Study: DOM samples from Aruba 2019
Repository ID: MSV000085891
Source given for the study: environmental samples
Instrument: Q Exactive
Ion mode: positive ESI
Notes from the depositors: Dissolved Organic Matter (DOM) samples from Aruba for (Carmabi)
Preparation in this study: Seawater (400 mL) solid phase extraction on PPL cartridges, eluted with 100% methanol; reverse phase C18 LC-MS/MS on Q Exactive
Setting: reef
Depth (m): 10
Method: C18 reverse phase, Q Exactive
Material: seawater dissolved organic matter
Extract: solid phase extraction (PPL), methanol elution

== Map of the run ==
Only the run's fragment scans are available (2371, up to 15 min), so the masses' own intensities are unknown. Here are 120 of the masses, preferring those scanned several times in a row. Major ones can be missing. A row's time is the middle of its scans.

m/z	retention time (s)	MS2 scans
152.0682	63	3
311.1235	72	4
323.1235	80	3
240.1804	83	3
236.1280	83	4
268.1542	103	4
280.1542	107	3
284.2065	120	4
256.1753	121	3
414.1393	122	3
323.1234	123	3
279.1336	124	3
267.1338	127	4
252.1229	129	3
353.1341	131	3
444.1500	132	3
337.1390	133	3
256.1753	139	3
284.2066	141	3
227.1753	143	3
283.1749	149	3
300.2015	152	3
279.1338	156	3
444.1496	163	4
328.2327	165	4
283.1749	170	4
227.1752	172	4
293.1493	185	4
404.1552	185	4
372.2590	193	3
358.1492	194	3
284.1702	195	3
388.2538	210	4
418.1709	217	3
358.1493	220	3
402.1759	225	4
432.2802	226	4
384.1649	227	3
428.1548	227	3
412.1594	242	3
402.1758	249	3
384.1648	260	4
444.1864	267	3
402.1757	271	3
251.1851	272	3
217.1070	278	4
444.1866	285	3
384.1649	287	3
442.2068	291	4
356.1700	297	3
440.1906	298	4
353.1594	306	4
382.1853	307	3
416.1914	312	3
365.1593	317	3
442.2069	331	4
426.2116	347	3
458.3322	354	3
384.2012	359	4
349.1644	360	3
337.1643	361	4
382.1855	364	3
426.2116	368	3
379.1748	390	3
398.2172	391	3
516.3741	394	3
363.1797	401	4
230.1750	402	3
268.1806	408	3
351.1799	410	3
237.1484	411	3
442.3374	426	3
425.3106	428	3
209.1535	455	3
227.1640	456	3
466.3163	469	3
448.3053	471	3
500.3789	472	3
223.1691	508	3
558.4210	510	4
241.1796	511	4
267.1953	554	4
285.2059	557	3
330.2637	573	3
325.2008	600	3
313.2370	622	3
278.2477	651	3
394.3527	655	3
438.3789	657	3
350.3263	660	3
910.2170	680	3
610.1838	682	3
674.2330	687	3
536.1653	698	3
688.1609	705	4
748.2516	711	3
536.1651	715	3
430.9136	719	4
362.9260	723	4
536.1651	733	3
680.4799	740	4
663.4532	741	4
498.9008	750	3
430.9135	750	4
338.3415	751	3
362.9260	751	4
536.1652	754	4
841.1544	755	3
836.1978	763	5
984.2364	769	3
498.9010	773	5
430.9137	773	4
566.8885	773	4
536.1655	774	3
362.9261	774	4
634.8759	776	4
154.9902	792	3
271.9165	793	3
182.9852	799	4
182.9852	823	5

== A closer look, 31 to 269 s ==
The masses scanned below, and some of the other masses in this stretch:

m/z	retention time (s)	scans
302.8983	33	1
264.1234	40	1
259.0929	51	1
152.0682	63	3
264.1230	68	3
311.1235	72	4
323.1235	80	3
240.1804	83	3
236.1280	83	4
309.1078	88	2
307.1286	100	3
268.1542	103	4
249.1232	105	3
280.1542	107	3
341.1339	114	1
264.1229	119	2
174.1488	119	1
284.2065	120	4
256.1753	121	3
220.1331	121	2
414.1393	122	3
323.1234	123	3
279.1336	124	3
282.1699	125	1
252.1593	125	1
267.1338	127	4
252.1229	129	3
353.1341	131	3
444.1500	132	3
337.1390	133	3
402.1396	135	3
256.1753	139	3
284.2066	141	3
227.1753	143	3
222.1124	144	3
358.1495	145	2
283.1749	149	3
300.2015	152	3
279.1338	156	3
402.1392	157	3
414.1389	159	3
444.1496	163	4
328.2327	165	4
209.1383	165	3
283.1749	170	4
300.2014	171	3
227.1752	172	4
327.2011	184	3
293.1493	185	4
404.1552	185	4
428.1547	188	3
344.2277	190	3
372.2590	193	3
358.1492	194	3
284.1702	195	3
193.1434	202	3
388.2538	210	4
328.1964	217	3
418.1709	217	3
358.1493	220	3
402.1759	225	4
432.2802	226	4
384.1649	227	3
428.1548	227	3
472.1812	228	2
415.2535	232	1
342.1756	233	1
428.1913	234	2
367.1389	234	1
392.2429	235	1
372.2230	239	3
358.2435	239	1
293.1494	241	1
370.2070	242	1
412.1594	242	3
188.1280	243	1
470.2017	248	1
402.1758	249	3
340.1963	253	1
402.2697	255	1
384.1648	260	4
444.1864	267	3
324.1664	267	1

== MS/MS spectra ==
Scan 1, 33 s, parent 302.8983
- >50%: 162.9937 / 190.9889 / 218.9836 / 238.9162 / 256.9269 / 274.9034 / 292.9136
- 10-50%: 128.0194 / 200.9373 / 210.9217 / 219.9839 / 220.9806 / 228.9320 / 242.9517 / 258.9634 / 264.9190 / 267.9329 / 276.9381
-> Reads as inorganic or metal-containing ion.

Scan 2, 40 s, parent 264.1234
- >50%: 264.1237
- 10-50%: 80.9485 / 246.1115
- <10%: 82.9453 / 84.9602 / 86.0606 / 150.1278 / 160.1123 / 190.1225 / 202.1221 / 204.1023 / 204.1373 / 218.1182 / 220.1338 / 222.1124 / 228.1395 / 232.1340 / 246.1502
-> Ion formula probably C14H18NO4+.

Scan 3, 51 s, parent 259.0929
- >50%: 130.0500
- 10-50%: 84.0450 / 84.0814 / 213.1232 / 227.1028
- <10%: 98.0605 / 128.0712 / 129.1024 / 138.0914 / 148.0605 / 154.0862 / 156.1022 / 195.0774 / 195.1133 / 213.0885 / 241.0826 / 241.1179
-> Possibly a dimer of the ion at 130.0500. Mass differences fit C5H7NO3 to 130.0500. Fragments with one fitting formula: 130.0500 C5H8NO3+.

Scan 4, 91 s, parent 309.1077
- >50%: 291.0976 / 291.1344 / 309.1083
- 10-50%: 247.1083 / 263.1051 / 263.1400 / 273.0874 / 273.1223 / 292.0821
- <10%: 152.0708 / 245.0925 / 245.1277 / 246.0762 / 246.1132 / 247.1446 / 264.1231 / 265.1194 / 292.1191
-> C14H17N2O6+; most likely C14H16N2O6 as [M+H]+. No structure assigned.

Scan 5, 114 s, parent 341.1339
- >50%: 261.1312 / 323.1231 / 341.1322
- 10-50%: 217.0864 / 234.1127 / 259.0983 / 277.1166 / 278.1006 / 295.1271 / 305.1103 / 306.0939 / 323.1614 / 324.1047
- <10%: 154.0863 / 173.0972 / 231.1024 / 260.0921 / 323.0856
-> Mass differences fit H2O to 323.1231. Fragments with one fitting formula: 154.0863 C8H12NO2+.

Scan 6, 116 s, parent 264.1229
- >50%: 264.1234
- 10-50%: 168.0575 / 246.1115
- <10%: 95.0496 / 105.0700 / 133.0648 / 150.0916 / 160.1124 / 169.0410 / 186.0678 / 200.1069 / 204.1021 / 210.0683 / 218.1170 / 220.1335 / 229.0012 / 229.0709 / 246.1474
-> Ion formula C14H18NO4+; adduct and structure open.
Peaks:
  264.1234: C14H18NO4+ precursor
  220.1335: C13H18NO2+ (loss of CO2)
  218.1170: C13H16NO2+ (loss of CH2O2)
  210.0683: C14H10O2+•
  204.1021: C12H14NO2+ (loss of C2H4O2)
  200.1069: C13H14NO+ (loss of CH2O2 + H2O)
  186.0678: C12H10O2+•
  168.0575: C12H8O+•
  160.1124: C11H14N+
  150.0916: C9H12NO+
  133.0648: C9H9O+
  105.0700: C8H9+
  95.0496: C6H7O+

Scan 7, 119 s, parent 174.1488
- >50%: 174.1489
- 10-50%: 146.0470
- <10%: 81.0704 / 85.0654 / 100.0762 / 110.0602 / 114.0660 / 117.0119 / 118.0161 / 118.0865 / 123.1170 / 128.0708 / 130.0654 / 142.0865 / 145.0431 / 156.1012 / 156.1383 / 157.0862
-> C9H20NO2+; most likely C9H19NO2 as [M+H]+. No structure assigned.

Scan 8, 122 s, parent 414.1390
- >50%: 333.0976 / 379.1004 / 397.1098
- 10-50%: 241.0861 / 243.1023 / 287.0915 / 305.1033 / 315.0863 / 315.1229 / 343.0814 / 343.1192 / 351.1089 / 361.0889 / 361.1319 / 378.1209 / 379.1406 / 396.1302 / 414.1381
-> C18H24NO10+; most likely C18H20O10 as [M+NH4]+. No structure assigned.
Peaks:
  414.1381: C18H24NO10+ precursor
  396.1302: C18H22NO9+ (loss of H2O)
  351.1089: C17H19O8+ (loss of CH5NO2)
  343.0814: C18H15O7+
  333.0976: C17H17O7+
  315.0863: C17H15O6+
  305.1033: C16H17O6+
  287.0915: C16H15O5+
  243.1023: C15H15O3+
  241.0861: C15H13O3+

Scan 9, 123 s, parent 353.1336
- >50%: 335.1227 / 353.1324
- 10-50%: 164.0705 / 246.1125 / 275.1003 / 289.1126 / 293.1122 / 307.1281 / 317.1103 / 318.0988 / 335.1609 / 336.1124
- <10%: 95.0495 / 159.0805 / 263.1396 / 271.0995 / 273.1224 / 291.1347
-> Mass differences fit H2O to 335.1227, CH2O2 to 307.1281, C2H4O2 to 293.1122. Fragments with one fitting formula: 95.0495 C6H7O+.

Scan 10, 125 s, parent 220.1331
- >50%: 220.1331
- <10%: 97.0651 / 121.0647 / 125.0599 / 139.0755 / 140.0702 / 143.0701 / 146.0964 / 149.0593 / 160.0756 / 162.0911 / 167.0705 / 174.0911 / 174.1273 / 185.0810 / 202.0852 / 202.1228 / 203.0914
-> C13H18NO2+; most likely C13H17NO2 as [M+H]+. No structure assigned.
Peaks:
  220.1331: C13H18NO2+ precursor
  202.1228: C13H16NO+ (loss of H2O)
  174.1273: C12H16N+ (loss of CH2O2)
  174.0911: C11H12NO+ (loss of C2H6O)
  162.0911: C10H12NO+ (loss of C3H6O)
  160.0756: C10H10NO+ (loss of C3H8O)
  149.0593: C9H9O2+ (loss of C4H9N)
  146.0964: C10H12N+ (loss of C3H6O2)
  140.0702: C7H10NO2+ (loss of C6H8)
  139.0755: C8H11O2+ (loss of C5H7N)
  125.0599: C7H9O2+ (loss of C6H9N)
  121.0647: C8H9O+ (loss of C5H9NO)
  97.0651: C6H9O+

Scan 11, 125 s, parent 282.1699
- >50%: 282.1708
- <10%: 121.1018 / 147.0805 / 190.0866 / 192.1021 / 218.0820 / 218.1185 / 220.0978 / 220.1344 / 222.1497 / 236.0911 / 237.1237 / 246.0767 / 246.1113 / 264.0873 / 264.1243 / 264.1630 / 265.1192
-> C15H24NO4+; most likely C15H23NO4 as [M+H]+. No structure assigned.

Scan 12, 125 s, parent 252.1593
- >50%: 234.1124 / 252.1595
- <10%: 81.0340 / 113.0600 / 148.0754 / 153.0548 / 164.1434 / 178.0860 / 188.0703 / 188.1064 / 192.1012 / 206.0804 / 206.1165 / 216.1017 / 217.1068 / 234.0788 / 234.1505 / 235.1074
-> Ion formula probably C14H22NO3+.

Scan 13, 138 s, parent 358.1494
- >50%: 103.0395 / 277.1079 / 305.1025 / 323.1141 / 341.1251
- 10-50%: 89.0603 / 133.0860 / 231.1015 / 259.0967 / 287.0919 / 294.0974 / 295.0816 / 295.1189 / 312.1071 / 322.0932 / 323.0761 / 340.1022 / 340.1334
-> Ion formula C16H24NO8+; adduct and structure open.
Peaks:
  305.1025: C16H17O6+ (loss of 2 H2O + NH3)
  295.1189: C15H19O6+ (loss of CH5NO2)
  295.0816: C14H15O7+
  294.0974: C14H16NO6+
  287.0919: C16H15O5+
  277.1079: C15H17O5+
  259.0967: C15H15O4+
  231.1015: C14H15O3+
  133.0860: C6H13O3+
  103.0395: C4H7O3+
  89.0603: C4H9O2+

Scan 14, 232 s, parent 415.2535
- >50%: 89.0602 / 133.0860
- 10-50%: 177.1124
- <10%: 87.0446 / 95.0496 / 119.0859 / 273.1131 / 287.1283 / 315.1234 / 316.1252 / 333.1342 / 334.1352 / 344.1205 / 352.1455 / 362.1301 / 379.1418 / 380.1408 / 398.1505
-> [M+H]+ of C18H38O10, probably Nonaethylene glycol, OCCOCCOCCOCCOCCOCCOCCOCCOCCO. Class: Organooxygen compounds.
Structure candidates for C18H38O10 [M+H]+, most likely first:
  Nonaethylene glycol, OCCOCCOCCOCCOCCOCCOCCOCCOCCO (0.87)
  other (0.13)
Peaks:
  177.1124: C8H17O4+ (piece *CCOCCOCCOCCO)
  133.0860: C6H13O3+ (piece *CCOCCOCCO)
  89.0602: C4H9O2+ (piece *CCOCCO)
  87.0446: C4H7O2+

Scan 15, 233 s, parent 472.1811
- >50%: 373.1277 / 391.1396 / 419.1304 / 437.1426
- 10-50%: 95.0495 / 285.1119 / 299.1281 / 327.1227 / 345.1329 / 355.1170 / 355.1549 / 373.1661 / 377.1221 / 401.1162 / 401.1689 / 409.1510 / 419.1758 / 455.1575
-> Ion formula C21H30NO11+; adduct and structure open.
Peaks:
  409.1510: C20H25O9+ (loss of CH5NO2)
  401.1689: C18H27NO9+•
  391.1396: C20H23O8+
  373.1277: C20H21O7+
  345.1329: C19H21O6+
  327.1227: C19H19O5+
  299.1281: C18H19O4+
  95.0495: C6H7O+

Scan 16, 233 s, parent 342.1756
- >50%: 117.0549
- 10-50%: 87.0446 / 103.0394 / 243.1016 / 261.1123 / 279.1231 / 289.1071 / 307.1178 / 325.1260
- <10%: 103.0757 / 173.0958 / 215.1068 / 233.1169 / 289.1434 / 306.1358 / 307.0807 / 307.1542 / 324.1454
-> [M+NH4]+ of C13H24O9; a weak lead is COC(=O)COCCOCCOCCOCCOCC(=O)O or something close to it. Class: Carboxylic acids and derivatives.
Structure candidates for C13H24O9 [M+NH4]+, most likely first:
  COC(=O)COCCOCCOCCOCCOCC(=O)O (0.24)
  other (0.76)
Peaks:
  173.0958: C12H13O+
  117.0549: C5H9O3+
  103.0757: C5H11O2+
  103.0394: C4H7O3+
  87.0446: C4H7O2+

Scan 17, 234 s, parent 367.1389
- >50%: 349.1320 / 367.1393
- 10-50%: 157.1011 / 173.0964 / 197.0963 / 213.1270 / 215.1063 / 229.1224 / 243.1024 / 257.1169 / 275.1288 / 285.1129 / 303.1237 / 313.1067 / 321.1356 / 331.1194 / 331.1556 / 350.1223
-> C18H23O8+; most likely C18H22O8 as [M+H]+. No structure assigned.
Peaks:
  367.1393: C18H23O8+ precursor
  313.1067: C18H17O5+ (loss of 3 H2O)
  303.1237: C17H19O5+ (loss of CH2O2 + H2O)
  285.1129: C17H17O4+
  275.1288: C16H19O4+ (loss of C2H4O4)
  257.1169: C16H17O3+
  243.1024: C15H15O3+
  229.1224: C15H17O2+
  215.1063: C14H15O2+
  213.1270: C15H17O+
  197.0963: C14H13O+
  173.0964: C12H13O+
  157.1011: C12H13+

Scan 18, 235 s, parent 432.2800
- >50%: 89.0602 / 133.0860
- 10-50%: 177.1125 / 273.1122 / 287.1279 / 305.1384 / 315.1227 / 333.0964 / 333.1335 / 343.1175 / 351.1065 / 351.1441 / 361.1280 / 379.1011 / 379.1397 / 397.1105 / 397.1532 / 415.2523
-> [M+NH4]+ of C18H38O10; probably Nonaethylene glycol, OCCOCCOCCOCCOCCOCCOCCOCCOCCO or a near isomer. Much of the strong signal is not assigned to this ion.

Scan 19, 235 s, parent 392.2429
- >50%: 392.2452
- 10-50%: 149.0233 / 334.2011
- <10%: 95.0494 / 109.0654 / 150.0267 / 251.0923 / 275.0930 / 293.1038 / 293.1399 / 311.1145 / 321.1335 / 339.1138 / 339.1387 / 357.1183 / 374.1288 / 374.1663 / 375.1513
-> Fragments with one fitting formula: 95.0494 C6H7O+. Tentative formulas, best first: C22H34NO5+ 0.29.

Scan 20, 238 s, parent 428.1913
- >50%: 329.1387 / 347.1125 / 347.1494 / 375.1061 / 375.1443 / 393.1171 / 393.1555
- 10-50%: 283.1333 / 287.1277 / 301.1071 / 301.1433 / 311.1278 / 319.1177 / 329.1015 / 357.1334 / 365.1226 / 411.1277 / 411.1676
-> C20H30NO9+; most likely C20H26O9 as [M+NH4]+. No structure assigned.
Peaks:
  393.1555: C20H25O8+ (loss of H2O + NH3)
  375.1443: C20H23O7+ (loss of 2 H2O + NH3)
  365.1226: C18H21O8+
  357.1334: C20H21O6+
  347.1494: C19H23O6+
  347.1125: C18H19O7+
  329.1387: C19H21O5+
  329.1015: C18H17O6+
  319.1177: C17H19O6+
  311.1278: C19H19O4+
  301.1433: C18H21O4+
  301.1071: C17H17O5+
  287.1277: C17H19O4+
  283.1333: C18H19O3+

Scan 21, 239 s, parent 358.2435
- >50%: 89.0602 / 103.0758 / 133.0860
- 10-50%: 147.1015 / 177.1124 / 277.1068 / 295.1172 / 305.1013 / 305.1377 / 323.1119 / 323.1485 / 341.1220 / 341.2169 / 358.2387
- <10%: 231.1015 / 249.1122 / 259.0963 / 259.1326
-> [M+NH4]+ of C15H32O8; a weak lead is COCCOCCOCCOCCOCCOCCOCCO or something close to it. Class: Organooxygen compounds.
Structure candidates for C15H32O8 [M+NH4]+, most likely first:
  COCCOCCOCCOCCOCCOCCOCCO (0.40)
  other (0.60)
Peaks:
  341.2169: C15H33O8+ (loss of NH3)
  177.1124: C8H17O4+
  147.1015: C7H15O3+
  133.0860: C6H13O3+
  103.0758: C5H11O2+
  89.0602: C4H9O2+

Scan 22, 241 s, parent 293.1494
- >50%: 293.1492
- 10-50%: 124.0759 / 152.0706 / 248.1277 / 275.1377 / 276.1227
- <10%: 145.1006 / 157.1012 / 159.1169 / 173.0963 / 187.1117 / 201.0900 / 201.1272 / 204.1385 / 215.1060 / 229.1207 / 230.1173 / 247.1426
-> C15H21N2O4+; most likely C15H20N2O4 as [M+H]+. No structure assigned.
Peaks:
  293.1492: C15H21N2O4+ precursor
  276.1227: C15H18NO4+ (loss of NH3)
  248.1277: C14H18NO3+ (loss of CH3NO)
  230.1173: C14H16NO2+ (loss of CH5NO2)
  215.1060: C14H15O2+ (loss of CH6N2O2)
  204.1385: C13H18NO+ (loss of C2H3NO3)
  201.1272: C14H17O+ (loss of CH4N2O3)
  187.1117: C13H15O+
  173.0963: C12H13O+
  159.1169: C12H15+
  157.1012: C12H13+
  152.0706: C8H10NO2+
  145.1006: C11H13+
  124.0759: C7H10NO+

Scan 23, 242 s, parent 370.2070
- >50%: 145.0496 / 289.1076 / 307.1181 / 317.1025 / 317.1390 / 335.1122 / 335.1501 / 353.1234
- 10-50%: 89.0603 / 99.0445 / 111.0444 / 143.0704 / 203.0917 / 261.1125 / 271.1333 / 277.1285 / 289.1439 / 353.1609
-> Ion formula C15H32NO9+; adduct and structure open. A better scan would help confirm this. Much of the strong signal is not assigned to this ion.

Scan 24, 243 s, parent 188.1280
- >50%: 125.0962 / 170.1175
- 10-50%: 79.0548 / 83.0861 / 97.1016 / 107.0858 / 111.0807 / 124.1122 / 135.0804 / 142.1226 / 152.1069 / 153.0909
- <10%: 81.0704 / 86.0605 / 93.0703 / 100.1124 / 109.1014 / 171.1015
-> Tentatively 9-amino-9-oxononanoic acid, NC(=O)CCCCCCCC(=O)O (C9H17NO3, [M+H]+). Class: Fatty Acyls.
Structure candidates for C9H17NO3 [M+H]+, most likely first:
  9-amino-9-oxononanoic acid, NC(=O)CCCCCCCC(=O)O (0.53)
  8-amino-7-oxononanoic acid, CC(N)C(=O)CCCCCC(=O)O (0.07)
  8-amino-2-methyl-8-oxooctanoic acid, CC(CCCCCC(N)=O)C(=O)O (0.05)
  other (0.35)
Peaks:
  171.1015: C9H15O3+ (loss of NH3)
  170.1175: C9H16NO2+ (loss of H2O)
  153.0909: C9H13O2+ (loss of H2O + NH3)
  152.1069: C9H14NO+ (loss of 2 H2O)
  142.1226: C8H16NO+ (loss of CH2O2)
  135.0804: C9H11O+ (loss of 2 H2O + NH3)
  125.0962: C8H13O+ (loss of CH5NO2)
  124.1122: C8H14N+ (loss of CH2O2 + H2O)
  111.0807: C7H11O+ (loss of C2H7NO2)
  107.0858: C8H11+
  97.1016: C7H13+ (loss of C2H5NO3)
  93.0703: C7H9+
  83.0861: C6H11+
  79.0548: C6H7+

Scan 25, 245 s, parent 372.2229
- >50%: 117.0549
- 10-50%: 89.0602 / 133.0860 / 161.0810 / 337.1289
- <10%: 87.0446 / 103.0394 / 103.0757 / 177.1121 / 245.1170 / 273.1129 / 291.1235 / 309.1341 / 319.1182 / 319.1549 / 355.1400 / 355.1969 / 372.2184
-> [M+NH4]+ of C15H30O9; a weak lead is COC(=O)COCCOCCOCCOCCOCCOCCO or something close to it. Class: Carboxylic acids and derivatives.
Structure candidates for C15H30O9 [M+NH4]+, most likely first:
  COC(=O)COCCOCCOCCOCCOCCOCCO (0.17)
  O=C(O)CCOCCOCCOCCOCCOCCOCCO (0.04)
  other (0.79)
Peaks:
  355.1969: C15H31O9+ (loss of NH3)
  177.1121: C8H17O4+
  161.0810: C7H13O4+
  133.0860: C6H13O3+
  117.0549: C5H9O3+
  103.0757: C5H11O2+
  103.0394: C4H7O3+
  89.0602: C4H9O2+
  87.0446: C4H7O2+

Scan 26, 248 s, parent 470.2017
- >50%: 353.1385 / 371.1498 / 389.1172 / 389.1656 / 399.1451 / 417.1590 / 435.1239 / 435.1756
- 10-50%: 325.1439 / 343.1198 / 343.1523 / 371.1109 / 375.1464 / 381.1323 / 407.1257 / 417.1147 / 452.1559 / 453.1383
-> Ion formula probably C22H32NO10+. The call may need more than this one scan.

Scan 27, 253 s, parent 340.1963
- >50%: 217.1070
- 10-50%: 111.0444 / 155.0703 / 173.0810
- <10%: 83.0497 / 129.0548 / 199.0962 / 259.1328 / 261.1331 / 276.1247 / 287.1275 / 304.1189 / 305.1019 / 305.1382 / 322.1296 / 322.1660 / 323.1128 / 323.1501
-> Ion formula C14H30NO8+; adduct and structure open. Much of the strong signal is not assigned to this ion.

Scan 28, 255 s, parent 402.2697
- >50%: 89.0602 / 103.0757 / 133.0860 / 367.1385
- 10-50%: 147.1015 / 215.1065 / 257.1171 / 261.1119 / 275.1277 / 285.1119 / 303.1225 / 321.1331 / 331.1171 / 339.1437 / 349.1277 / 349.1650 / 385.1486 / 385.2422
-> [M+NH4]+ of C17H36O9; a weak lead is COCCOCCOCCOCCOCCOCCOCCOCCO or something close to it. Much of the strong signal is not assigned to this ion.

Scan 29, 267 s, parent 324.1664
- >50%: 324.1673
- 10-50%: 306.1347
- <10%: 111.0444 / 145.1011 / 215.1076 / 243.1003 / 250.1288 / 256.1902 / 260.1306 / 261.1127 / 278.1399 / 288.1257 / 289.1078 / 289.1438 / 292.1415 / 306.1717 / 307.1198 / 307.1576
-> Mass differences fit CH4O to 292.1415. Fragments with one fitting formula: 145.1011 C11H13+, 111.0444 C6H7O2+.

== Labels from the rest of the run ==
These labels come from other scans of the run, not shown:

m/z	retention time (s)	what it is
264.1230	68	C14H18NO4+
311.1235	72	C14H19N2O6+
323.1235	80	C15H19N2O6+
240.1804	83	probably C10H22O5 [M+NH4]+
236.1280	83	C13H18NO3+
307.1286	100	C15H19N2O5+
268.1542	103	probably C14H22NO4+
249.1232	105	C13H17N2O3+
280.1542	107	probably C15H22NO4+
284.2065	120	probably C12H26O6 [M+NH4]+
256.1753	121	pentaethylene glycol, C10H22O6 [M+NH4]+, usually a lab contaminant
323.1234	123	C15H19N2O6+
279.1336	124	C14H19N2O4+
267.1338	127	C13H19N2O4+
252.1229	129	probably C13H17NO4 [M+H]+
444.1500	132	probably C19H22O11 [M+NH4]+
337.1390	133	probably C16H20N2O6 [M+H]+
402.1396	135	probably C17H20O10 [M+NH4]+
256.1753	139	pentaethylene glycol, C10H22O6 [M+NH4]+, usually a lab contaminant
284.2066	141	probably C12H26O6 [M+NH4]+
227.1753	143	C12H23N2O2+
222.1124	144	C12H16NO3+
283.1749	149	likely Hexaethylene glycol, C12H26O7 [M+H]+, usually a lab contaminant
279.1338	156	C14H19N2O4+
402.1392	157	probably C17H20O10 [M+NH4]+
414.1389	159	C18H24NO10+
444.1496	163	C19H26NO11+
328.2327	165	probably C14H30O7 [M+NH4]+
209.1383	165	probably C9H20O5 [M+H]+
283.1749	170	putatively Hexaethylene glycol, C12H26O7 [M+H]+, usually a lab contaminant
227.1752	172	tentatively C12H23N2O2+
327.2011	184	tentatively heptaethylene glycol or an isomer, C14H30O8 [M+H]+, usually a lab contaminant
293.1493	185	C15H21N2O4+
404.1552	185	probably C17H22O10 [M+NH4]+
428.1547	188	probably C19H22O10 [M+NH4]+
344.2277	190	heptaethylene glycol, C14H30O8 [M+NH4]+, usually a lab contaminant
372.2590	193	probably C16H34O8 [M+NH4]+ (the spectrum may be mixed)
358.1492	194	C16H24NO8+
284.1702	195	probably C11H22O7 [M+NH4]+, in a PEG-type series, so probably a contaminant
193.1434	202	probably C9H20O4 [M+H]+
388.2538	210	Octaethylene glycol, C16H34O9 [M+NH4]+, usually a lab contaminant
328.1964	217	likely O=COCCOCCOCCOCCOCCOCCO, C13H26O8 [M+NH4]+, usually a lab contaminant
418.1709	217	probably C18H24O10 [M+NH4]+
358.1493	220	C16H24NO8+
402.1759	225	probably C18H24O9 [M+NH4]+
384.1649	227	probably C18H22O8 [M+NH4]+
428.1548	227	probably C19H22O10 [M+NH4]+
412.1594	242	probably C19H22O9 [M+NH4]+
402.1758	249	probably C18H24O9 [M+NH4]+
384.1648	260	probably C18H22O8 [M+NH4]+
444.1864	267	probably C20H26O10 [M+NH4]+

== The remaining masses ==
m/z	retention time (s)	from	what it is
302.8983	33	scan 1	probably an inorganic or metal-containing ion
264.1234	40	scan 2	tentatively C14H18NO4+
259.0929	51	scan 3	unknown
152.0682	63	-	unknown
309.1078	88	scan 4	probably C14H16N2O6 [M+H]+
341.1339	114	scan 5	unknown
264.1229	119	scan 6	C14H18NO4+
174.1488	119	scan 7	probably C9H19NO2 [M+H]+
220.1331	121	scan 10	probably C13H17NO2 [M+H]+
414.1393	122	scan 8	probably C18H20O10 [M+NH4]+
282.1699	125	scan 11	probably C15H23NO4 [M+H]+
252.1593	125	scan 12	tentatively C14H22NO3+
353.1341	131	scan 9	unknown
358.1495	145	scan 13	C16H24NO8+
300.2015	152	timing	probably [M+NH4]+ of the molecule that gives 283.1749 (likely Hexaethylene glycol), usually a lab contaminant
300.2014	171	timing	probably [M+NH4]+ of the molecule that gives 283.1749 (putatively Hexaethylene glycol), usually a lab contaminant
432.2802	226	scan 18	likely Nonaethylene glycol or an isomer, C18H38O10 [M+NH4]+ (the spectrum may be mixed), usually a lab contaminant
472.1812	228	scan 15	C21H30NO11+
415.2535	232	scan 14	likely Nonaethylene glycol, C18H38O10 [M+H]+, usually a lab contaminant
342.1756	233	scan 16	tentatively COC(=O)COCCOCCOCCOCCOCC(=O)O or an isomer, C13H24O9 [M+NH4]+, usually a lab contaminant
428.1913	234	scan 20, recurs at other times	probably C20H26O9 [M+NH4]+ (perhaps background, or a peak's tail)
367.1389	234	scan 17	probably C18H22O8 [M+H]+
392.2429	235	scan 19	unknown
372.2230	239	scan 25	tentatively COC(=O)COCCOCCOCCOCCOCCOCCO or an isomer, C15H30O9 [M+NH4]+, usually a lab contaminant
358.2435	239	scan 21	tentatively COCCOCCOCCOCCOCCOCCOCCO or an isomer, C15H32O8 [M+NH4]+, usually a lab contaminant
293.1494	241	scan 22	probably C15H20N2O4 [M+H]+
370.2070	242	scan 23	probably C15H32NO9+ (the spectrum may be mixed)
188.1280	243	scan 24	tentatively 9-amino-9-oxononanoic acid, C9H17NO3 [M+H]+
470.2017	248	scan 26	tentatively C22H32NO10+
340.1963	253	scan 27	probably C14H30NO8+ (the spectrum may be mixed)
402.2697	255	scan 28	tentatively COCCOCCOCCOCCOCCOCCOCCOCCO or an isomer, C17H36O9 [M+NH4]+ (the spectrum may be mixed), usually a lab contaminant
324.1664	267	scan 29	unknown

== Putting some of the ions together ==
- At 149 s, 2 masses probably come from one molecule, likely Hexaethylene glycol (C12H26O7), usually a lab contaminant: 283.1749 [M+H]+ and 300.2015 [M+NH4]+.
- At 170 s, 2 masses probably come from one molecule, putatively Hexaethylene glycol (C12H26O7), usually a lab contaminant: 283.1749 [M+H]+ and 300.2014 [M+NH4]+.